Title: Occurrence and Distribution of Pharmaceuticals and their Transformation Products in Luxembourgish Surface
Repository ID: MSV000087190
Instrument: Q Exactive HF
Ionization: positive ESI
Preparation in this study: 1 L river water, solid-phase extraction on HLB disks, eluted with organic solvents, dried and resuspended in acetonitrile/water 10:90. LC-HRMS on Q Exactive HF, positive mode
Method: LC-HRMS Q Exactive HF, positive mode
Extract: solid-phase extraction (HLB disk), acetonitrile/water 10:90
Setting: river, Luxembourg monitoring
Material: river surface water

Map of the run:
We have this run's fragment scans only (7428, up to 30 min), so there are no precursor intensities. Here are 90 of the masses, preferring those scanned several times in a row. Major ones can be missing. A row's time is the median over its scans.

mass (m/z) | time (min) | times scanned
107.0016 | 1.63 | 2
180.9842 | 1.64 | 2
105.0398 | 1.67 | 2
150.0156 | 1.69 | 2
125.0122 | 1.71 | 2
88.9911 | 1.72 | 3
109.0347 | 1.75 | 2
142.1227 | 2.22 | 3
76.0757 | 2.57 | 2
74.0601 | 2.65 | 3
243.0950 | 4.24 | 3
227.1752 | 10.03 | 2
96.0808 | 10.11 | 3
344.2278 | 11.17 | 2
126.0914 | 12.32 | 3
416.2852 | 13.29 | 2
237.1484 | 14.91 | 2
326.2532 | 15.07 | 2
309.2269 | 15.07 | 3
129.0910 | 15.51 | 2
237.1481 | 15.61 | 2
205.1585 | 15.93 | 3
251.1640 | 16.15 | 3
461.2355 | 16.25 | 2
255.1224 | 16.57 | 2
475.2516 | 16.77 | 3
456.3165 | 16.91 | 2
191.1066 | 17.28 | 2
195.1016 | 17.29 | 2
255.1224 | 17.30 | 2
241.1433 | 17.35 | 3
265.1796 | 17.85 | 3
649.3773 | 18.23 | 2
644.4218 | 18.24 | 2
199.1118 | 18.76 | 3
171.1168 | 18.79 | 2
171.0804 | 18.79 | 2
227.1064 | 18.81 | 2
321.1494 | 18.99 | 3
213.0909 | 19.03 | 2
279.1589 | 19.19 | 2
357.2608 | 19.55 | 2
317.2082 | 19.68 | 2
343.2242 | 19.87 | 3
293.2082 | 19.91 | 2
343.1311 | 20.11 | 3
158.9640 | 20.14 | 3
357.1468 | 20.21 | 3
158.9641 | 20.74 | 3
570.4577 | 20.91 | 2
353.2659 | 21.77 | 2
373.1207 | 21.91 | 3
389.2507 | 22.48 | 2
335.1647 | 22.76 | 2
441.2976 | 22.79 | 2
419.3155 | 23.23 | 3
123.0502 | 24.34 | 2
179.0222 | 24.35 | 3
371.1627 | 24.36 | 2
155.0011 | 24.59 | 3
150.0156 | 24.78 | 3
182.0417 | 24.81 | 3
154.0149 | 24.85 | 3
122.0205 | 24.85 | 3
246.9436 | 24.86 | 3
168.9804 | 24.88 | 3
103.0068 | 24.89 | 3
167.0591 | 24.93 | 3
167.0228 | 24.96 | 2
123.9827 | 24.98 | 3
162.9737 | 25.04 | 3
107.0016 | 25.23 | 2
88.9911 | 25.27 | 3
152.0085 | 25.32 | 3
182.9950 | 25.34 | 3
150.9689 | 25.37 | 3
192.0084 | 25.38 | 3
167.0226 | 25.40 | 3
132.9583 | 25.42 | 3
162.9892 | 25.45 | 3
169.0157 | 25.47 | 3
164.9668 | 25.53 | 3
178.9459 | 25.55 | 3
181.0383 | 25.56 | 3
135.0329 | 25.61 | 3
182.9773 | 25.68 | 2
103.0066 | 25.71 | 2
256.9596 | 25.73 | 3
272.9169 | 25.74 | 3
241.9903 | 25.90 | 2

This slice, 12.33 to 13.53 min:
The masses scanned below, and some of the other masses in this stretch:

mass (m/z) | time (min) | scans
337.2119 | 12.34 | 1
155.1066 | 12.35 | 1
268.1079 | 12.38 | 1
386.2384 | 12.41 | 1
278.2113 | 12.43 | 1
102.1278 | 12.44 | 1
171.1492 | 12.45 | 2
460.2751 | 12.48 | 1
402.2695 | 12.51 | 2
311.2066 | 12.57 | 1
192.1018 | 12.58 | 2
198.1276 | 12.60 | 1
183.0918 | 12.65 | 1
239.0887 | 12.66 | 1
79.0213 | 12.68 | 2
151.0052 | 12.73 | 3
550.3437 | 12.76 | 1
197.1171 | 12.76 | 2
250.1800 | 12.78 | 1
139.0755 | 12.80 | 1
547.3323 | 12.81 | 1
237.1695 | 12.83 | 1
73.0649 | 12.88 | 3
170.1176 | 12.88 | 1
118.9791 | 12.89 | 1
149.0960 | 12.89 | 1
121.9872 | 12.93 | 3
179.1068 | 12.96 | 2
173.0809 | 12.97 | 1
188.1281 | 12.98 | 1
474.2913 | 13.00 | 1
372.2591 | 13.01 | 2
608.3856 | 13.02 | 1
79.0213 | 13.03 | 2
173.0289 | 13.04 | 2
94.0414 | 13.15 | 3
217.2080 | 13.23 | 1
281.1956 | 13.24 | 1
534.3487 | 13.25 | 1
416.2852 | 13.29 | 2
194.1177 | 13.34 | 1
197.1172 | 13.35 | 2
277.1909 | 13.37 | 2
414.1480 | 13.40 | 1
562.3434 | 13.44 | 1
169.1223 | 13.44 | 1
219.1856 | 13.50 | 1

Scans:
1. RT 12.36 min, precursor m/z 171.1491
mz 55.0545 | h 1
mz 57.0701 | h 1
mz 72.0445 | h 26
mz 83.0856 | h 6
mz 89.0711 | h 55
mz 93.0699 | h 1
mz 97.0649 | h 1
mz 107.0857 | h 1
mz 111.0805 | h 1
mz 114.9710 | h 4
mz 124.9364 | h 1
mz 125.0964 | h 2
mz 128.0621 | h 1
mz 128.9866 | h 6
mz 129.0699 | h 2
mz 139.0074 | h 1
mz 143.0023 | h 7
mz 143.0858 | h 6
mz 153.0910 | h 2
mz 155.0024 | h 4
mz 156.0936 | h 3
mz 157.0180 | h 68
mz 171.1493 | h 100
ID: Best ion formula, uncertain: C9H19N2O+.
Peak assignments:
72.0445: C3H6NO+
83.0856: C6H11+
89.0711: C3H9N2O+
171.1493: precursor

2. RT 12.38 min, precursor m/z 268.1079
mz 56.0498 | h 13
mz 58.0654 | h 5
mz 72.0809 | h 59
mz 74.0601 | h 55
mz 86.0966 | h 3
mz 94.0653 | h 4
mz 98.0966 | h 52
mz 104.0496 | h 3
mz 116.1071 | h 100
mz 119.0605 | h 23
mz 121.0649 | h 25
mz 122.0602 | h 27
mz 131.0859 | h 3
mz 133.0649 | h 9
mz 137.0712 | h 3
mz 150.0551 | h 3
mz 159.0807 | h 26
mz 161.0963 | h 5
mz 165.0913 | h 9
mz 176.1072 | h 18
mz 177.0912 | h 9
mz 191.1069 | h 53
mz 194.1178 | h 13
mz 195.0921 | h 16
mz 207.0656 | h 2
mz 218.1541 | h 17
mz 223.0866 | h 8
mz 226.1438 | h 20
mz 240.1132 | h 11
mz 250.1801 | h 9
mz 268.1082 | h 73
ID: Precursor loses CO to 240.1132. Formula candidates: C15H14N3O2+, score 0.54. If right, neutral C15H13N3O2, [M+H]+. If C15H14N3O2+: assigned product ions: 240.1132 C14H14N3O+, 223.0866 C14H11N2O+, 195.0921 C13H11N2+, 159.0807 C11H11O+, 133.0649 C9H9O+, 122.0602 C7H8NO+, 121.0649 C8H9O+, 119.0605 C7H7N2+, 94.0653 C6H8N+, 74.0601 C3H8NO+, 58.0654 C3H8N+, 56.0498 C3H6N+.

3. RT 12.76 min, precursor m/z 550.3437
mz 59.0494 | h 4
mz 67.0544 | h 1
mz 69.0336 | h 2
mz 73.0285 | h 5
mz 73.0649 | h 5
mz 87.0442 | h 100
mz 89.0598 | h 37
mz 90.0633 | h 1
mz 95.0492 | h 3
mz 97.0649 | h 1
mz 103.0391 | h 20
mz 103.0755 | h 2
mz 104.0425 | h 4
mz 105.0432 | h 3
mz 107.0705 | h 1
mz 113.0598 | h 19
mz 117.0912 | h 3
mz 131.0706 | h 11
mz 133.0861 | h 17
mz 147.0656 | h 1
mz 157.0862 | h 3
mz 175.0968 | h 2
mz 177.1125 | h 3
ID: Ion C23H52NO13+, likely [M+NH4]+ of C23H48O13; structure open.
Peak assignments:
73.0285: C3H5O2+
73.0649: C4H9O+
87.0442: C4H7O2+
89.0598: C4H9O2+
103.0391: C4H7O3+
113.0598: C6H9O2+
131.0706: C6H11O3+
133.0861: C6H13O3+

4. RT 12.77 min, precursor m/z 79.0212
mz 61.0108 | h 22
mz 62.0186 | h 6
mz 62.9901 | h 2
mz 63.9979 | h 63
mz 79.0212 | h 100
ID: Dimethyl sulfoxide, C[S+](C)[O-]; C2H6OS, [M+H]+. No standard was run.
Peak assignments:
61.0108: C2H5S+
79.0212: precursor
Ranked candidates for C2H6OS [M+H]+:
Dimethyl sulfoxide, C[S+](C)[O-] 90%
something else 10%

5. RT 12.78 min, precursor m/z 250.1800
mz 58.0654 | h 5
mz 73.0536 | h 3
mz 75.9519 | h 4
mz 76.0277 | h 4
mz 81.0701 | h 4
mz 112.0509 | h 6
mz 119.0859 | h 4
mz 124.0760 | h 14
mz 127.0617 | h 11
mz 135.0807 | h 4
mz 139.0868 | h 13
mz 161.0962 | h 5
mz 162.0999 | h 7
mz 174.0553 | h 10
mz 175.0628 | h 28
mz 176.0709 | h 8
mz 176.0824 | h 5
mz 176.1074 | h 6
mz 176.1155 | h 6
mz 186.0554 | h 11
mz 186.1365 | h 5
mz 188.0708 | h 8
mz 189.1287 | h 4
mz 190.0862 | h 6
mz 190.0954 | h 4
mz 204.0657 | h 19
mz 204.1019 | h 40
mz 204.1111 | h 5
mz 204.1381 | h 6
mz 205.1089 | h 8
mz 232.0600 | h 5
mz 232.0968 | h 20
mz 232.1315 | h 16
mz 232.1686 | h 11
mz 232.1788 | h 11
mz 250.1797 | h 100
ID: Best ion formula, uncertain: C15H24NO2+.

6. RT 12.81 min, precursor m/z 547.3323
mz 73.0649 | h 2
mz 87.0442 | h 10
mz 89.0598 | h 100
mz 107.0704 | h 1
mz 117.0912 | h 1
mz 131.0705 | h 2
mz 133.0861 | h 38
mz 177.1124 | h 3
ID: Likely dodecaethylene glycol, OCCOCCOCCOCCOCCOCCOCCOCCOCCOCCOCCOCCO (C24H50O13, [M+H]+). Likely class: Organooxygen compounds.
Peak assignments:
87.0442: C4H7O2+
89.0598: C4H9O2+
133.0861: C6H13O3+
Ranked candidates for C24H50O13 [M+H]+:
dodecaethylene glycol, OCCOCCOCCOCCOCCOCCOCCOCCOCCOCCOCCOCCO 84%
something else 16%

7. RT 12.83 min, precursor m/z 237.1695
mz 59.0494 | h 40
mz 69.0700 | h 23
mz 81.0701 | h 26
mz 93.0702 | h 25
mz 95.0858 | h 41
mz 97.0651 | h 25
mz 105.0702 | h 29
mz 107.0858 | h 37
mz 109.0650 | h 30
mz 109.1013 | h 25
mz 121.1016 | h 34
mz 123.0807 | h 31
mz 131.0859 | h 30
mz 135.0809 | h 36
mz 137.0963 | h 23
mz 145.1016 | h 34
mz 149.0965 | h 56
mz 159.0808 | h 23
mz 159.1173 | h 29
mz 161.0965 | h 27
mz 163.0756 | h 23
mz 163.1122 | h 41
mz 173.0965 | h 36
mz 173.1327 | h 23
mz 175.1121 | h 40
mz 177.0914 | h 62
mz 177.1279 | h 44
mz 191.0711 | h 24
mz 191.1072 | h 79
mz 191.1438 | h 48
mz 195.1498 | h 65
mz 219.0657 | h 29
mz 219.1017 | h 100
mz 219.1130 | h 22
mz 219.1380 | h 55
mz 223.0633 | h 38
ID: The ion is C11H25O5+. This scan alone may not settle the call.

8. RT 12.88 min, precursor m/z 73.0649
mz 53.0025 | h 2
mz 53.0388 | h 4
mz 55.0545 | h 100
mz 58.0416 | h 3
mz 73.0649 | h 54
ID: Ion C4H9O+, likely [M+H]+ of C4H8O; structure open.
Peak assignments:
55.0545: C4H7+
73.0649: precursor
Ranked candidates for C4H8O [M+H]+:
Butanone, CCC(C)=O 47%
2-methylpropanal, CC(C)C=O 11%
something else 42%

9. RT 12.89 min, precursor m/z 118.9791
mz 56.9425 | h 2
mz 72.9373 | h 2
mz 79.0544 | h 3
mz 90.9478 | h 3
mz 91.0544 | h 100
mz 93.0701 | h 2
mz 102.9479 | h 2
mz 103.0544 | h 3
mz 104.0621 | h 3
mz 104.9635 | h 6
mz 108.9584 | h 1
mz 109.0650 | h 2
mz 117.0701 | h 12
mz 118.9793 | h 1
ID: No annotation.

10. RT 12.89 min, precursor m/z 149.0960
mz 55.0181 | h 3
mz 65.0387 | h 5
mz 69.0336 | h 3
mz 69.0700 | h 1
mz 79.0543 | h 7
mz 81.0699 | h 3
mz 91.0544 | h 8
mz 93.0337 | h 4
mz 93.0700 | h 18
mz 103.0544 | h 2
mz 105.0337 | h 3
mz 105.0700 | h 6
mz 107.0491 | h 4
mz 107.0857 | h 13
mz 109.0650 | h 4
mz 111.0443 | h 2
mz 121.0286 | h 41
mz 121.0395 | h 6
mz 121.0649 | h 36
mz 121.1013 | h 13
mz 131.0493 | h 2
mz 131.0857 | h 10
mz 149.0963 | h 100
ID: The ion is C10H13O+.
Peak assignments:
55.0181: C3H3O+
65.0387: C5H5+
69.0336: C4H5O+
79.0543: C6H7+
81.0699: C6H9+
91.0544: C7H7+
93.0337: C6H5O+
93.0700: C7H9+
105.0337: C7H5O+
105.0700: C8H9+
107.0491: C7H7O+
107.0857: C8H11+
109.0650: C7H9O+
121.0649: C8H9O+
121.1013: C9H13+
131.0857: C10H11+
149.0963: precursor

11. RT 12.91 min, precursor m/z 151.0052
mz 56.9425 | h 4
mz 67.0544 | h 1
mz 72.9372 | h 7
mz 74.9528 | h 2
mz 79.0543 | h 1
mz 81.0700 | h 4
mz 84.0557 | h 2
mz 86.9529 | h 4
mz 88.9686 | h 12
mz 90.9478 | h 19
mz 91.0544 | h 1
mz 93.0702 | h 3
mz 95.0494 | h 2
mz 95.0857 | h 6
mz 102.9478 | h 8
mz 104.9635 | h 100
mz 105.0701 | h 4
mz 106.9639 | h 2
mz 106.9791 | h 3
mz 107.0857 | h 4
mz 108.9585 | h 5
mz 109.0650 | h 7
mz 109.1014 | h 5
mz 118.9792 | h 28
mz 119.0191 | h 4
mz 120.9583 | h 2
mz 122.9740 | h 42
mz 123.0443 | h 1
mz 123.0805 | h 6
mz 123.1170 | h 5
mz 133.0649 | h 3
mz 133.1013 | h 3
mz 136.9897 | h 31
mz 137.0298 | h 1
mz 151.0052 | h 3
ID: Reads as inorganic or metal-containing ion.

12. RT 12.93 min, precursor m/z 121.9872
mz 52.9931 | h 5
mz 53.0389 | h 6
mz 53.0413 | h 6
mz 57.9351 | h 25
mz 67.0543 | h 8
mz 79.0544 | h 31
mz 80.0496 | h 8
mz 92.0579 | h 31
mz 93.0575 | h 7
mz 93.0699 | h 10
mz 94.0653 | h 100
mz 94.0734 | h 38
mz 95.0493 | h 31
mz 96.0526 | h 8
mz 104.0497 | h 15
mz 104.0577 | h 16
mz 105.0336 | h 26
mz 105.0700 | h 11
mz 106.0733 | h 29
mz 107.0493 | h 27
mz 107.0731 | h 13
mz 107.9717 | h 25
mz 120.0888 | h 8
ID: No confident match or formula.

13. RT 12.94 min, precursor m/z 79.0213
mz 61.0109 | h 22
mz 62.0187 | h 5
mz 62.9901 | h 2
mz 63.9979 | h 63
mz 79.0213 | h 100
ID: Dimethyl sulfoxide, C[S+](C)[O-]; C2H6OS, [M+H]+. No standard was run.
Peak assignments:
61.0109: C2H5S+
79.0213: precursor
Ranked candidates for C2H6OS [M+H]+:
Dimethyl sulfoxide, C[S+](C)[O-] 90%
something else 10%

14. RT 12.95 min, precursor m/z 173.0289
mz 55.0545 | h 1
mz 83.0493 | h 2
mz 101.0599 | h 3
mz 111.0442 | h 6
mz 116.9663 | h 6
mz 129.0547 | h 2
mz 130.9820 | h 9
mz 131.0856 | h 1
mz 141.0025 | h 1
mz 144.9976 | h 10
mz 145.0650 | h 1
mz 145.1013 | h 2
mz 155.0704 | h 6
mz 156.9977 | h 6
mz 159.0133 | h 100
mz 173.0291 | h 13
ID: Precursor loses C2H4 to 144.9976.

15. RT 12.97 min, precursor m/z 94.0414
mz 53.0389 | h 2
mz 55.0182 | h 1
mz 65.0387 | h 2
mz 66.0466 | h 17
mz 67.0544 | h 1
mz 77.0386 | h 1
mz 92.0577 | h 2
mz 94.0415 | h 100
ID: Precursor loses CO to 66.0466. Small ions: 65.0387 C5H5+, 53.0389 C4H5+.

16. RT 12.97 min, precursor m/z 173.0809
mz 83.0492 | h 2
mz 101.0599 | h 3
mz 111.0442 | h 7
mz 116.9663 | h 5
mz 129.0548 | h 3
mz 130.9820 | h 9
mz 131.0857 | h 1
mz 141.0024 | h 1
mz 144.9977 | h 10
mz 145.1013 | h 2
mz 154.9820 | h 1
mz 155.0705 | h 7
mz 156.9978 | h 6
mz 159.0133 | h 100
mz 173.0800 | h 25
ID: Best ion formula, uncertain: C8H13O4+. Possibly formed in the source. Some main peaks are unassigned, so the spectrum may be mixed.

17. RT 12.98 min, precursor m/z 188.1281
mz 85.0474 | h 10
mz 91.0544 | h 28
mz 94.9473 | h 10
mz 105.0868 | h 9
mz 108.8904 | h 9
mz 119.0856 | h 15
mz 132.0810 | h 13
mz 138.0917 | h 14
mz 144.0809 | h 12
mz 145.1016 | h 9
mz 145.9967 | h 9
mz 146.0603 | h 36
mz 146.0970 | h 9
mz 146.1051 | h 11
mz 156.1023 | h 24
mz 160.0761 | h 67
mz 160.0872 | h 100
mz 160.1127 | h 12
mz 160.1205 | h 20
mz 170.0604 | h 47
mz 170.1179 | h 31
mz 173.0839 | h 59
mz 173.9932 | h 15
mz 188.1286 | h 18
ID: Ion C9H18NO3+, likely [M+H]+ of C9H17NO3; structure open.

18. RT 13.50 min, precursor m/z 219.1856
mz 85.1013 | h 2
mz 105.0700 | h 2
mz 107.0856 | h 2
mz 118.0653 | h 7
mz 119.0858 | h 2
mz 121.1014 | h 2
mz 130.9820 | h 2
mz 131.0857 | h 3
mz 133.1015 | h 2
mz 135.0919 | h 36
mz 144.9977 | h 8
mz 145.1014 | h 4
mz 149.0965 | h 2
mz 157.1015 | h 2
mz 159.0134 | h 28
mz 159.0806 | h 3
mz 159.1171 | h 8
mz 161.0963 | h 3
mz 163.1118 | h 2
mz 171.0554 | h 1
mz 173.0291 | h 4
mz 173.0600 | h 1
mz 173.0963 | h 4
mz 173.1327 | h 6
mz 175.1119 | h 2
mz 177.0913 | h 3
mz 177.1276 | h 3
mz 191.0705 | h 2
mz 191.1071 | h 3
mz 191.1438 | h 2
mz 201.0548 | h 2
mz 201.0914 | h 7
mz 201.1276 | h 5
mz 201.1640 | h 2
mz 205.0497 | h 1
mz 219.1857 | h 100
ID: Best ion formula, uncertain: C14H23N2+. The call may need more than this one scan.
Peak assignments:
85.1013: C6H13+
105.0700: C8H9+
107.0856: C8H11+
118.0653: C8H8N+
119.0858: C9H11+
121.1014: C9H13+
131.0857: C10H11+
133.1015: C10H13+
135.0919: C8H11N2+
145.1014: C11H13+
159.1171: C12H15+
173.1327: C13H17+
219.1857: precursor

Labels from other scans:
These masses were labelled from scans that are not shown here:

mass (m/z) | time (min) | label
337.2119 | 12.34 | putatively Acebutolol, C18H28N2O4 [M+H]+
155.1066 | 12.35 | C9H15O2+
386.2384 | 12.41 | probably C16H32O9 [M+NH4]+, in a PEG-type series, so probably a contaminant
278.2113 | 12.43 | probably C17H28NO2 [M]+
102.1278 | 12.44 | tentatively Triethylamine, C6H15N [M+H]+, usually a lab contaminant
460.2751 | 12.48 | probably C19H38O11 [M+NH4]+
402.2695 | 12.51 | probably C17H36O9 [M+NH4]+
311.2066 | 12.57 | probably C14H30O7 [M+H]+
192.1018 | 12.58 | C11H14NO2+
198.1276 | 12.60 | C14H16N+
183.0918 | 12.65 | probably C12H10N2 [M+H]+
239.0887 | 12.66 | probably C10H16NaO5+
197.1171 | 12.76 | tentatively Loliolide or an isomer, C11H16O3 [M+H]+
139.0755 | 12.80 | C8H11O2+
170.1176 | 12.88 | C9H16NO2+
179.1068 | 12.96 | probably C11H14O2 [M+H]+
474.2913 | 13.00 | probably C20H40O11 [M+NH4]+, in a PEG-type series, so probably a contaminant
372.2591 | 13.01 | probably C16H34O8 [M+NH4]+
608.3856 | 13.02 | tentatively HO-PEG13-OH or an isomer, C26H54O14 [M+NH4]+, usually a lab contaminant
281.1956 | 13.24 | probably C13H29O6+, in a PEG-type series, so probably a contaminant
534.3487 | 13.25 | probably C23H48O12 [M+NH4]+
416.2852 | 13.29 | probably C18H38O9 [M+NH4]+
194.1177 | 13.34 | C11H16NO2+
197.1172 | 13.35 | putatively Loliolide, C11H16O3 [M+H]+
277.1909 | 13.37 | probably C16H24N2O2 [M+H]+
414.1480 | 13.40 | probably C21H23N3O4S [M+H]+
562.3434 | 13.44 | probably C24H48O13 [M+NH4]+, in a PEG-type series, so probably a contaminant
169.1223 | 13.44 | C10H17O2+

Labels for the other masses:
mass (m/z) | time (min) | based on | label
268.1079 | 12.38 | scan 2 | unknown
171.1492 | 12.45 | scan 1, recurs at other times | tentatively C9H19N2O+ (perhaps background, or a peak's tail)
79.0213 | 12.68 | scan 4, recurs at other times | Dimethyl sulfoxide, C2H6OS [M+H]+, usually a lab contaminant (perhaps background, or a peak's tail)
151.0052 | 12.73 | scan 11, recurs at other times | probably an inorganic or metal-containing ion (perhaps background, or a peak's tail)
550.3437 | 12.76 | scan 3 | probably C23H48O13 [M+NH4]+, in a PEG-type series, so probably a contaminant
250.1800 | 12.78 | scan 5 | tentatively C15H24NO2+
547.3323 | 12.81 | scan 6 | likely dodecaethylene glycol, C24H50O13 [M+H]+, usually a lab contaminant
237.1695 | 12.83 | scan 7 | probably C11H25O5+, in a PEG-type series, so probably a contaminant
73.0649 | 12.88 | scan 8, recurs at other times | probably C4H8O [M+H]+ (perhaps background, or a peak's tail)
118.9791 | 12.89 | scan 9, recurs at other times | unknown (perhaps background, or a peak's tail)
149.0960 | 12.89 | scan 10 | C10H13O+
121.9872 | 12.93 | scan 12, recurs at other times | unknown (perhaps background, or a peak's tail)
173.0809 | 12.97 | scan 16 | tentatively C8H13O4+ (the spectrum may be mixed)
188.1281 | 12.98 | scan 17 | probably C9H17NO3 [M+H]+
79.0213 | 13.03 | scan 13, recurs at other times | Dimethyl sulfoxide, C2H6OS [M+H]+, usually a lab contaminant (perhaps background, or a peak's tail)
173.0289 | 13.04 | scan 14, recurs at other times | unknown (perhaps background, or a peak's tail)
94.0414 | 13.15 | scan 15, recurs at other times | unknown (perhaps background, or a peak's tail)
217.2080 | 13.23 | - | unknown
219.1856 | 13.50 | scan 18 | tentatively C14H23N2+